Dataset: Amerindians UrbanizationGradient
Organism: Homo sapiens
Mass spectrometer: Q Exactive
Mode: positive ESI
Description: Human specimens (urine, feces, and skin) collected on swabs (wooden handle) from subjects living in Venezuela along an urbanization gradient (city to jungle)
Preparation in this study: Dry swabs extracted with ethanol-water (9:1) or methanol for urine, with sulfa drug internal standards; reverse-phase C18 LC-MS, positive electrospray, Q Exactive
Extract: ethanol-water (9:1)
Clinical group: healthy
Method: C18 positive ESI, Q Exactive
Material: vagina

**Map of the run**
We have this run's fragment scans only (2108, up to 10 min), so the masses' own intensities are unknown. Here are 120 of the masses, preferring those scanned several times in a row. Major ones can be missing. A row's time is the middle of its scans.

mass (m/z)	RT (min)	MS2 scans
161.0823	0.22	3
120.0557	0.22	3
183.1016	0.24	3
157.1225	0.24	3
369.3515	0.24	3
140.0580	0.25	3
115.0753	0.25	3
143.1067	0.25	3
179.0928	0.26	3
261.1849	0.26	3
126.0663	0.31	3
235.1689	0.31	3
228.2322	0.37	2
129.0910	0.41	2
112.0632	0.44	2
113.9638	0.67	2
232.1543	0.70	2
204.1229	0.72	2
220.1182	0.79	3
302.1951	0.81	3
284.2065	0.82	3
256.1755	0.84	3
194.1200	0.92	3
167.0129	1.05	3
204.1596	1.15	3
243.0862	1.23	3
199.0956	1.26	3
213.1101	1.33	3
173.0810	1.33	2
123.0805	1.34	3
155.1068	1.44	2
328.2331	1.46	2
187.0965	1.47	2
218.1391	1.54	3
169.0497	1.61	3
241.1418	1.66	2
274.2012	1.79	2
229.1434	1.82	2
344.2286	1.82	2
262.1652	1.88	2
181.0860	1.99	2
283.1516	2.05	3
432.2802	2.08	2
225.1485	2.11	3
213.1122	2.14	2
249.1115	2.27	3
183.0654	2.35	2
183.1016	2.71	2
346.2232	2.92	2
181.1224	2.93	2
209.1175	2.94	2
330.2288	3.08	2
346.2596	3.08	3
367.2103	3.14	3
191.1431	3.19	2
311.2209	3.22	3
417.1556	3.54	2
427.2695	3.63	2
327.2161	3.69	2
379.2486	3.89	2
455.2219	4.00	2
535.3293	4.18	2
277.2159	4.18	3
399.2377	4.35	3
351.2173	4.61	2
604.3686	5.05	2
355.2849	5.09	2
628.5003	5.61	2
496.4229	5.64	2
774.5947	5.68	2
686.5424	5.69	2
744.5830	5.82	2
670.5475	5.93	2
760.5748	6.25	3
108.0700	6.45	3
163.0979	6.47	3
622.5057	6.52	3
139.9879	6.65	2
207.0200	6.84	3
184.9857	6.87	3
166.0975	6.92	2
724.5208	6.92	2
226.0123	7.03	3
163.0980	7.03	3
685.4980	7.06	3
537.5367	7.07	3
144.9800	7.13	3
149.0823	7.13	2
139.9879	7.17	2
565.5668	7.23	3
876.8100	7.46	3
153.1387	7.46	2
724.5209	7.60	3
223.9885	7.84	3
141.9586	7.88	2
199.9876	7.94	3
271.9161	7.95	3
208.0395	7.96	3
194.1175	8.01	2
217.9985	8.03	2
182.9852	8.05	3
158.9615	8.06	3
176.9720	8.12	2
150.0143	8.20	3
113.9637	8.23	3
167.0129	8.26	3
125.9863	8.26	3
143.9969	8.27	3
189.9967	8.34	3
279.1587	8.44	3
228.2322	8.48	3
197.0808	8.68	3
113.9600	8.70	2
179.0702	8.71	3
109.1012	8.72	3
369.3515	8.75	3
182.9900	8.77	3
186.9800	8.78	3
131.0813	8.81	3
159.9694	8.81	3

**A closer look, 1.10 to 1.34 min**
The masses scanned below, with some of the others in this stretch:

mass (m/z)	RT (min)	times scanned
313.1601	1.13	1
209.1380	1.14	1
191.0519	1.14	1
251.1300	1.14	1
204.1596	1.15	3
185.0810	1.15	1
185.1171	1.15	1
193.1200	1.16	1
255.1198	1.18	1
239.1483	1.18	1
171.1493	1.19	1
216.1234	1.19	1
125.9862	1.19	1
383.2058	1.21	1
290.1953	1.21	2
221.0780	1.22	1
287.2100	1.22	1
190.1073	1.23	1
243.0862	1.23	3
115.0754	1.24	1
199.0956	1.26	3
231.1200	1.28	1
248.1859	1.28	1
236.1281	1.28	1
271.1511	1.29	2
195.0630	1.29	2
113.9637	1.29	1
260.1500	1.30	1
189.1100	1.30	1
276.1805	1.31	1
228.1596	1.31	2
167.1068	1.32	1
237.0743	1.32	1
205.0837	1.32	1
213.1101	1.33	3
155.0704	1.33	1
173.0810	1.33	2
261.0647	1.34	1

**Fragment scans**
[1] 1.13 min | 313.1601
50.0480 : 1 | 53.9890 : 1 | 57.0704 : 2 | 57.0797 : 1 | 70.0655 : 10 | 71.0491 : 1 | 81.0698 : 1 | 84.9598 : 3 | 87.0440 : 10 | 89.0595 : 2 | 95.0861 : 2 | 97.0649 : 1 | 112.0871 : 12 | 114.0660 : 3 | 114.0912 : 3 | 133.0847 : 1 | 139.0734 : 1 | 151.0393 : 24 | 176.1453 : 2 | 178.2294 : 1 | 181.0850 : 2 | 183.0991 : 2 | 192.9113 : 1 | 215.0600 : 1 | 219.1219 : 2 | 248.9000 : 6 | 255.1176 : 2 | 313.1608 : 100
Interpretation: Small ions: 114.0660 C4H8N3O+, 112.0871 C5H10N3+, 95.0861 C7H11+, 87.0440 C4H7O2+, 70.0655 C4H8N+. Formula: undetermined. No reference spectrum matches.

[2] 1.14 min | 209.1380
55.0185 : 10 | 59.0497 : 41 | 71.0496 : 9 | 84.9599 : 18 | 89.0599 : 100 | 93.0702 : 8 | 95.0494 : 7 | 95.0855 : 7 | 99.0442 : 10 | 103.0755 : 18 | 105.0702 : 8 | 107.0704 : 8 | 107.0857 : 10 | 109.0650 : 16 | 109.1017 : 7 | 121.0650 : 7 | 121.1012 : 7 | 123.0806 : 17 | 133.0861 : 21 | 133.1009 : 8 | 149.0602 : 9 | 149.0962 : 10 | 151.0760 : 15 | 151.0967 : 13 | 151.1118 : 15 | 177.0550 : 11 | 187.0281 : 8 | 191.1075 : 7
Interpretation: [M+H]+ of C9H20O5; a weak lead is COCCOCCOCCOCCO or something close to it.
Structure candidates for C9H20O5 [M+H]+, most likely first:
0.42 COCCOCCOCCOCCO
0.58 none of these

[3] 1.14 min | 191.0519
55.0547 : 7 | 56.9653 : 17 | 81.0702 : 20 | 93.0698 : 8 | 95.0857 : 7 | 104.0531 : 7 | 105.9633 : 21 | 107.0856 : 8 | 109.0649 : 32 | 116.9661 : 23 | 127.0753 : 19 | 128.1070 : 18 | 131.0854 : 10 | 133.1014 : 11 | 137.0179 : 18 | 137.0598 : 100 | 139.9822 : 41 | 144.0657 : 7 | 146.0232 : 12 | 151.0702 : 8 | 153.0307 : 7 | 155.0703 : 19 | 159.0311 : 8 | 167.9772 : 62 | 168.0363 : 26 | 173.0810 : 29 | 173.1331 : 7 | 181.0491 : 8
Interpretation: Small ions: 131.0854 C10H11+, 93.0698 C7H9+. Formula: undetermined. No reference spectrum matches.

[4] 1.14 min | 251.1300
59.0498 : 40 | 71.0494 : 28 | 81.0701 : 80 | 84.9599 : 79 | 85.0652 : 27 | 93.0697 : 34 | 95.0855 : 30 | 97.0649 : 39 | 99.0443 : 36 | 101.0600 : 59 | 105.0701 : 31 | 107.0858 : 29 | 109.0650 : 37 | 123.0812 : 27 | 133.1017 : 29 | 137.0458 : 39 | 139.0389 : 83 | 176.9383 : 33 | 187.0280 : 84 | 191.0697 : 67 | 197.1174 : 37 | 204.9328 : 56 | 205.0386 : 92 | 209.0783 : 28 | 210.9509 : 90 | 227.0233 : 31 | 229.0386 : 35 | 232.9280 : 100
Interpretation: Small ions: 101.0600 C5H9O2+, 99.0443 C5H7O2+, 93.0697 C7H9+, 81.0701 C6H9+, 59.0498 C3H7O+. Formula: undetermined. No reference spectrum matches.

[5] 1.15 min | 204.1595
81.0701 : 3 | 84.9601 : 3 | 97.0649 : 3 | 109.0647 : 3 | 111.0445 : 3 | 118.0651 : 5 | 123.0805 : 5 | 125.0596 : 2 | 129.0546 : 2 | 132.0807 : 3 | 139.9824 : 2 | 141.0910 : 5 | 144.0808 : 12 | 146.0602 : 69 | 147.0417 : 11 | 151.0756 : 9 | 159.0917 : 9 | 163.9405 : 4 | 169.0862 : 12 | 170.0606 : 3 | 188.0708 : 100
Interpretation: Ion formula probably C10H22NO3+. This scan alone may not settle the call. Some main peaks are unassigned, so the spectrum may be mixed.

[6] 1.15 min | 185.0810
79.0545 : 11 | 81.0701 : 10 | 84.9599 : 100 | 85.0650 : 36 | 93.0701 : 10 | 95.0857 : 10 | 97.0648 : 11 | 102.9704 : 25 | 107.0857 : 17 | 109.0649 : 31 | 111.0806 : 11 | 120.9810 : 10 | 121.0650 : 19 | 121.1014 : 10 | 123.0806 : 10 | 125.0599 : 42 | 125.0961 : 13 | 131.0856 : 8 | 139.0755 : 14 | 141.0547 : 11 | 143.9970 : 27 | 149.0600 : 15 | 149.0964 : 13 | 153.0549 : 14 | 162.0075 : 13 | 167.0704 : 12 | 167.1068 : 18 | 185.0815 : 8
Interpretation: Mass differences fit CH4O to 153.0549, 2 H2O to 149.0600, C2H4O2 to 125.0599, CH2O2 + H2O to 121.0650. Ion C9H13O4+, likely [M+H]+ of C9H12O4; structure open.

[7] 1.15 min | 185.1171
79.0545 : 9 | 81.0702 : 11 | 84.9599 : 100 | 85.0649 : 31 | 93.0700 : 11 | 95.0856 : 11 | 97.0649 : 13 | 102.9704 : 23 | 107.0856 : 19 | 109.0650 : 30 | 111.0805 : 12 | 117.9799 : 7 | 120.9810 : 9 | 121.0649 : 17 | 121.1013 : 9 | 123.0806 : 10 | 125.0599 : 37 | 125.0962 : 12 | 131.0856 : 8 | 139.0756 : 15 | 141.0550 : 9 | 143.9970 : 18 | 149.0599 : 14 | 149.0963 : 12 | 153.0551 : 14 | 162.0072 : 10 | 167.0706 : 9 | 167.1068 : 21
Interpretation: Mass differences fit H2O to 167.1068, 2 H2O to 149.0963, C2H6O to 139.0756. Ion C10H17O3+, likely [M+H]+ of C10H16O3; structure open.

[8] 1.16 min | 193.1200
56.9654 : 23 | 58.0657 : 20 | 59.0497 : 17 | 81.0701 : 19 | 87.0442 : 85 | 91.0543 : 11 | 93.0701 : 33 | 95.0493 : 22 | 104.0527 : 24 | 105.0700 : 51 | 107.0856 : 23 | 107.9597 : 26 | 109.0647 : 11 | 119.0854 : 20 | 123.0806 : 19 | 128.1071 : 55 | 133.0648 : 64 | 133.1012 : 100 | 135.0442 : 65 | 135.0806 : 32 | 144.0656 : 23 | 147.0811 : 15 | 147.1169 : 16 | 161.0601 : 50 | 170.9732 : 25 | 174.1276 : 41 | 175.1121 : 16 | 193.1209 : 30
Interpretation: Ion formula probably C10H18NaO2+. This ion alone may not settle the call.

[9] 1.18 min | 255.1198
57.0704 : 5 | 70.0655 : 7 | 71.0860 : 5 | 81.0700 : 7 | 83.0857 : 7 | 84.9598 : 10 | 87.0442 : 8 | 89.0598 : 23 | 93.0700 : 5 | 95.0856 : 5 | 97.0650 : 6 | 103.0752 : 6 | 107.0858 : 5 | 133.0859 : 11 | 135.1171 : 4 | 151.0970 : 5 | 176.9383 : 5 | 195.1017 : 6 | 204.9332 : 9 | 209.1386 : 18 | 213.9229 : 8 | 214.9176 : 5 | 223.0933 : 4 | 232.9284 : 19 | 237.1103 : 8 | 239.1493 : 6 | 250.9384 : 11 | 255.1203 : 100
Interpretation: Mass differences fit H2O to 237.1103, CH4O to 223.0933. Small ions: 97.0650 C6H9O+, 89.0598 C4H9O2+, 87.0442 C4H7O2+, 83.0857 C6H11+, 81.0700 C6H9+. Formula: undetermined. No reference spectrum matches.

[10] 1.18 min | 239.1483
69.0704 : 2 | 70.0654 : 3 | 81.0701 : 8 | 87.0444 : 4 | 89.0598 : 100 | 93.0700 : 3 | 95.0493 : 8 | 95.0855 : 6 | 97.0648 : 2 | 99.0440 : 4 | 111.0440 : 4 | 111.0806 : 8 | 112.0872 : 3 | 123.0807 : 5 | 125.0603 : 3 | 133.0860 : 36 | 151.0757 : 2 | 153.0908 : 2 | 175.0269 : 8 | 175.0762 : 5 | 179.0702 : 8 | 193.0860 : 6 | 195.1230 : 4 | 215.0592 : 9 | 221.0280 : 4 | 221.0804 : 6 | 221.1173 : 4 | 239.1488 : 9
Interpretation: [M+H]+ of C10H22O6; a weak lead is pentaethylene glycol, OCCOCCOCCOCCOCCO or something close to it.
Structure candidates for C10H22O6 [M+H]+, most likely first:
0.43 pentaethylene glycol, OCCOCCOCCOCCOCCO
0.57 none of these

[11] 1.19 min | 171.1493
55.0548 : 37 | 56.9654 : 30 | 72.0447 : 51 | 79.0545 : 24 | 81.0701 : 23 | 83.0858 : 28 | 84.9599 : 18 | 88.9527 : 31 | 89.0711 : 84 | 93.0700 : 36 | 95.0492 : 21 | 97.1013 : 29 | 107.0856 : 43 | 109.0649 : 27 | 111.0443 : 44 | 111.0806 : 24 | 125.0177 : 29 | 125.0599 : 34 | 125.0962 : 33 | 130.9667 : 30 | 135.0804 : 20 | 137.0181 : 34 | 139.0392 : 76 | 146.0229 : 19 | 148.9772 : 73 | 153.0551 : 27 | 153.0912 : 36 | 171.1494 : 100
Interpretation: Ion formula probably C9H19N2O+.

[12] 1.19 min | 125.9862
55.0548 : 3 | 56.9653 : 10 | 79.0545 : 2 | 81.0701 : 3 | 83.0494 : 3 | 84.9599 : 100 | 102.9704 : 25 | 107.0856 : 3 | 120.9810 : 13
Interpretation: Reads as calcium adduct ion (CaC3H4NO2+).

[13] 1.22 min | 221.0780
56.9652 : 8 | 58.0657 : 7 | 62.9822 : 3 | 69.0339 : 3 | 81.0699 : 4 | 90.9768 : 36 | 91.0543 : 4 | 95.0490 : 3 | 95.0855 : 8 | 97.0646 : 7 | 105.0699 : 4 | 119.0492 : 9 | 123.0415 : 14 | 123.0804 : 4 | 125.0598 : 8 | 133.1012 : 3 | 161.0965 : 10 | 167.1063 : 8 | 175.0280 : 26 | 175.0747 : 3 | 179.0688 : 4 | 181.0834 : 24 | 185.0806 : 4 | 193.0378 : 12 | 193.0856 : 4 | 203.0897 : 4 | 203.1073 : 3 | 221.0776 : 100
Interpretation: Mass differences fit C2H2O to 179.0688. Ion formula C10H14NaO4+; adduct and structure open. This ion alone may not settle the call.

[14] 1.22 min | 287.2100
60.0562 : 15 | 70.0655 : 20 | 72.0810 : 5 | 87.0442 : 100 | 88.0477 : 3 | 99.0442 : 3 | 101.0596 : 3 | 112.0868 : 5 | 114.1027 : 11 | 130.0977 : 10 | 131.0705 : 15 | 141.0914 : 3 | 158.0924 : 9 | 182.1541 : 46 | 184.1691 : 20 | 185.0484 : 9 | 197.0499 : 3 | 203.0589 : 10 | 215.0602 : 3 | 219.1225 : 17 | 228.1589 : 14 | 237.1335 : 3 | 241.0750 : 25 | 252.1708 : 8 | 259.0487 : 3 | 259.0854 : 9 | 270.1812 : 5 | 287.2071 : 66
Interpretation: Small ions: 87.0442 C4H7O2+, 70.0655 C4H8N+. Formula: undetermined. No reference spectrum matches.

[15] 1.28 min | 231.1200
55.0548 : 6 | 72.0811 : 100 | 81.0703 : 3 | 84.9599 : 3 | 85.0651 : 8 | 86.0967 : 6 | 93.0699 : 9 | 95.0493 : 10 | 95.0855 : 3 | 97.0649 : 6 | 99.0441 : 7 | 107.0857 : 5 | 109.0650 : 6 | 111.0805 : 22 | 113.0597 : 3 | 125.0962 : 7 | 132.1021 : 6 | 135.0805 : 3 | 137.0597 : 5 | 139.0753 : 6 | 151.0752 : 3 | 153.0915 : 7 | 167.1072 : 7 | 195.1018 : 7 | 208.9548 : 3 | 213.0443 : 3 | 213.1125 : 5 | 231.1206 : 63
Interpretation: Ion formula probably C9H20NaO5+. This ion alone may not settle the call. Some main peaks are unassigned, so the spectrum may be mixed.

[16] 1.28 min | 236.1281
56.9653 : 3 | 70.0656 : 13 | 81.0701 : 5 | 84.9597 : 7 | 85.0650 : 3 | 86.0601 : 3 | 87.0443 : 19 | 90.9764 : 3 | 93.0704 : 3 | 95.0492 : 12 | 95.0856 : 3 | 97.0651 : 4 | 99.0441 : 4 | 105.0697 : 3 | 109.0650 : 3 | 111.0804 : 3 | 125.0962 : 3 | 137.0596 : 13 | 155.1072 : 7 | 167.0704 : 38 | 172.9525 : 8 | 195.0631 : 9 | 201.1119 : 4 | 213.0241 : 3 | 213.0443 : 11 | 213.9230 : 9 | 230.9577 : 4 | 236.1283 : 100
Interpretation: Ion C13H18NO3+, likely [M+H]+ of C13H17NO3; structure open.

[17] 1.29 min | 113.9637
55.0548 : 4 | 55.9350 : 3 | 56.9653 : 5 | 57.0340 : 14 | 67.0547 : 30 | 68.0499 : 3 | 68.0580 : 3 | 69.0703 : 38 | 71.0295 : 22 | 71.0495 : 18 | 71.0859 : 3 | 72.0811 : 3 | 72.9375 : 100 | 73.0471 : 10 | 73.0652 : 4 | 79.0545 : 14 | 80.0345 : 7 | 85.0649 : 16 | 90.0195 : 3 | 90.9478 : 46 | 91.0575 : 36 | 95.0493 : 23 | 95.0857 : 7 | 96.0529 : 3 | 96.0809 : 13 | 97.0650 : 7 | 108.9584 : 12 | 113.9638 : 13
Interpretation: Reads as iron adduct ion (FeC2H4NO+). This scan alone may not settle the call.

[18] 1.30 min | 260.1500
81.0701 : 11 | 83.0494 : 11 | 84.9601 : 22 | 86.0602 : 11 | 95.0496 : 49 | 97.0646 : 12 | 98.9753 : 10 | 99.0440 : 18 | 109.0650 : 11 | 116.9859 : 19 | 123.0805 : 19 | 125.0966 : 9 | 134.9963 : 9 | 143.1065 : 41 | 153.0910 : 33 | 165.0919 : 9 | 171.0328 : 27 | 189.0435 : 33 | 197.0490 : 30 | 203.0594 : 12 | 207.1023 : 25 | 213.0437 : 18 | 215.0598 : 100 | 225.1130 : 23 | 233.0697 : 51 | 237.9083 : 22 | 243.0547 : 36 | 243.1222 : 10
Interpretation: Mass differences fit H2O + NH3 to 225.1130. Ion formula probably C12H22NO5+. This scan alone may not settle the call. Some main peaks are unassigned, so the spectrum may be mixed.

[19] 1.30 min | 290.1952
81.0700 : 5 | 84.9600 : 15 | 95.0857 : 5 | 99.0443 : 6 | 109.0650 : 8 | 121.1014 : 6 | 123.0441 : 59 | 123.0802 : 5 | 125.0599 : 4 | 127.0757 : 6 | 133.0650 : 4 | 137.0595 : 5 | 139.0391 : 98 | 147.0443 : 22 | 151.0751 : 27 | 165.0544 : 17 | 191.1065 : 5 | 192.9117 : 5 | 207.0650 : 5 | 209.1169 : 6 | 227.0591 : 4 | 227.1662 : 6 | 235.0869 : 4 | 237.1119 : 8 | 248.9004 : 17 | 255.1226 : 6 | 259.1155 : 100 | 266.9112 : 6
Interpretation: Small ions: 127.0757 C7H11O2+, 99.0443 C5H7O2+, 95.0857 C7H11+. Formula: undetermined. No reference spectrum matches.

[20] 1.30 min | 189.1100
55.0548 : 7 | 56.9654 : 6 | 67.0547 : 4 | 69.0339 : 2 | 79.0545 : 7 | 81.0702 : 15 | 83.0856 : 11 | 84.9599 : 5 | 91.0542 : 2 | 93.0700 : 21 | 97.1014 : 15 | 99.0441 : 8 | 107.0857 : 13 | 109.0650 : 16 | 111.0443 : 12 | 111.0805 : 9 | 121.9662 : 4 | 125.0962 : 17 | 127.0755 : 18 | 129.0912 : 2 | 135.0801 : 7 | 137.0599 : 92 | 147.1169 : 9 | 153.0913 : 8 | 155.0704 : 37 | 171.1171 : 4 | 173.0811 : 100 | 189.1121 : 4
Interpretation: Ion C9H17O4+, likely [M+H]+ of C9H16O4; structure open.

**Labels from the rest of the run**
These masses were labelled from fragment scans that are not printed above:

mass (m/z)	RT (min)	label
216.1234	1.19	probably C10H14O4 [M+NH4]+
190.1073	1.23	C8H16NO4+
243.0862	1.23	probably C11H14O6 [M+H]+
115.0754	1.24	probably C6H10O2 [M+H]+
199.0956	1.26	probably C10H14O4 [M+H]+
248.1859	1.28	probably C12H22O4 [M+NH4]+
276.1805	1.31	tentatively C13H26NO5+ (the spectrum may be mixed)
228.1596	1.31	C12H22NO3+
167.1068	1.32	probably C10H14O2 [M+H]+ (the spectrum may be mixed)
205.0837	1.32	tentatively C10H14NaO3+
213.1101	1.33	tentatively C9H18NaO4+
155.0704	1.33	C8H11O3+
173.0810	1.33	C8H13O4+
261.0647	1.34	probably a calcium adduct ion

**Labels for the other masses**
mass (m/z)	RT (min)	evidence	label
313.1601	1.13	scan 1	no label
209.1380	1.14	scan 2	tentatively COCCOCCOCCOCCO or an isomer, C9H20O5 [M+H]+, usually a lab contaminant
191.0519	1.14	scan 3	no label
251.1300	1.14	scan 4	no label
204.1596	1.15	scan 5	tentatively C10H22NO3+ (the spectrum may be mixed)
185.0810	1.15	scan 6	probably C9H12O4 [M+H]+
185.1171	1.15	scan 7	probably C10H16O3 [M+H]+
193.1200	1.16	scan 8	tentatively C10H18NaO2+
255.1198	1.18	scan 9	no label
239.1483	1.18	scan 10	tentatively pentaethylene glycol or an isomer, C10H22O6 [M+H]+, usually a lab contaminant
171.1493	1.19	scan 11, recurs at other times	tentatively C9H19N2O+ (perhaps background, or a peak's tail)
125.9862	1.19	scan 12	probably a calcium adduct ion
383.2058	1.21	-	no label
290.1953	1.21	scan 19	no label
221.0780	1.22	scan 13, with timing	probably [M+Na]+ of the molecule that gives 199.0956 (C10H14O4)
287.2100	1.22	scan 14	no label
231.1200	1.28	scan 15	tentatively C9H20NaO5+ (the spectrum may be mixed)
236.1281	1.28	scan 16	probably C13H17NO3 [M+H]+
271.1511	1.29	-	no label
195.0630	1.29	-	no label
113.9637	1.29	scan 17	probably an iron adduct ion
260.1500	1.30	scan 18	tentatively C12H22NO5+ (the spectrum may be mixed)
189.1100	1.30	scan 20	probably C9H16O4 [M+H]+
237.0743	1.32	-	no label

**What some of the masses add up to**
- At 1.26 min, 2 masses probably come from one molecule, C10H14O4: 199.0956 [M+H]+ and 221.0780 [M+Na]+.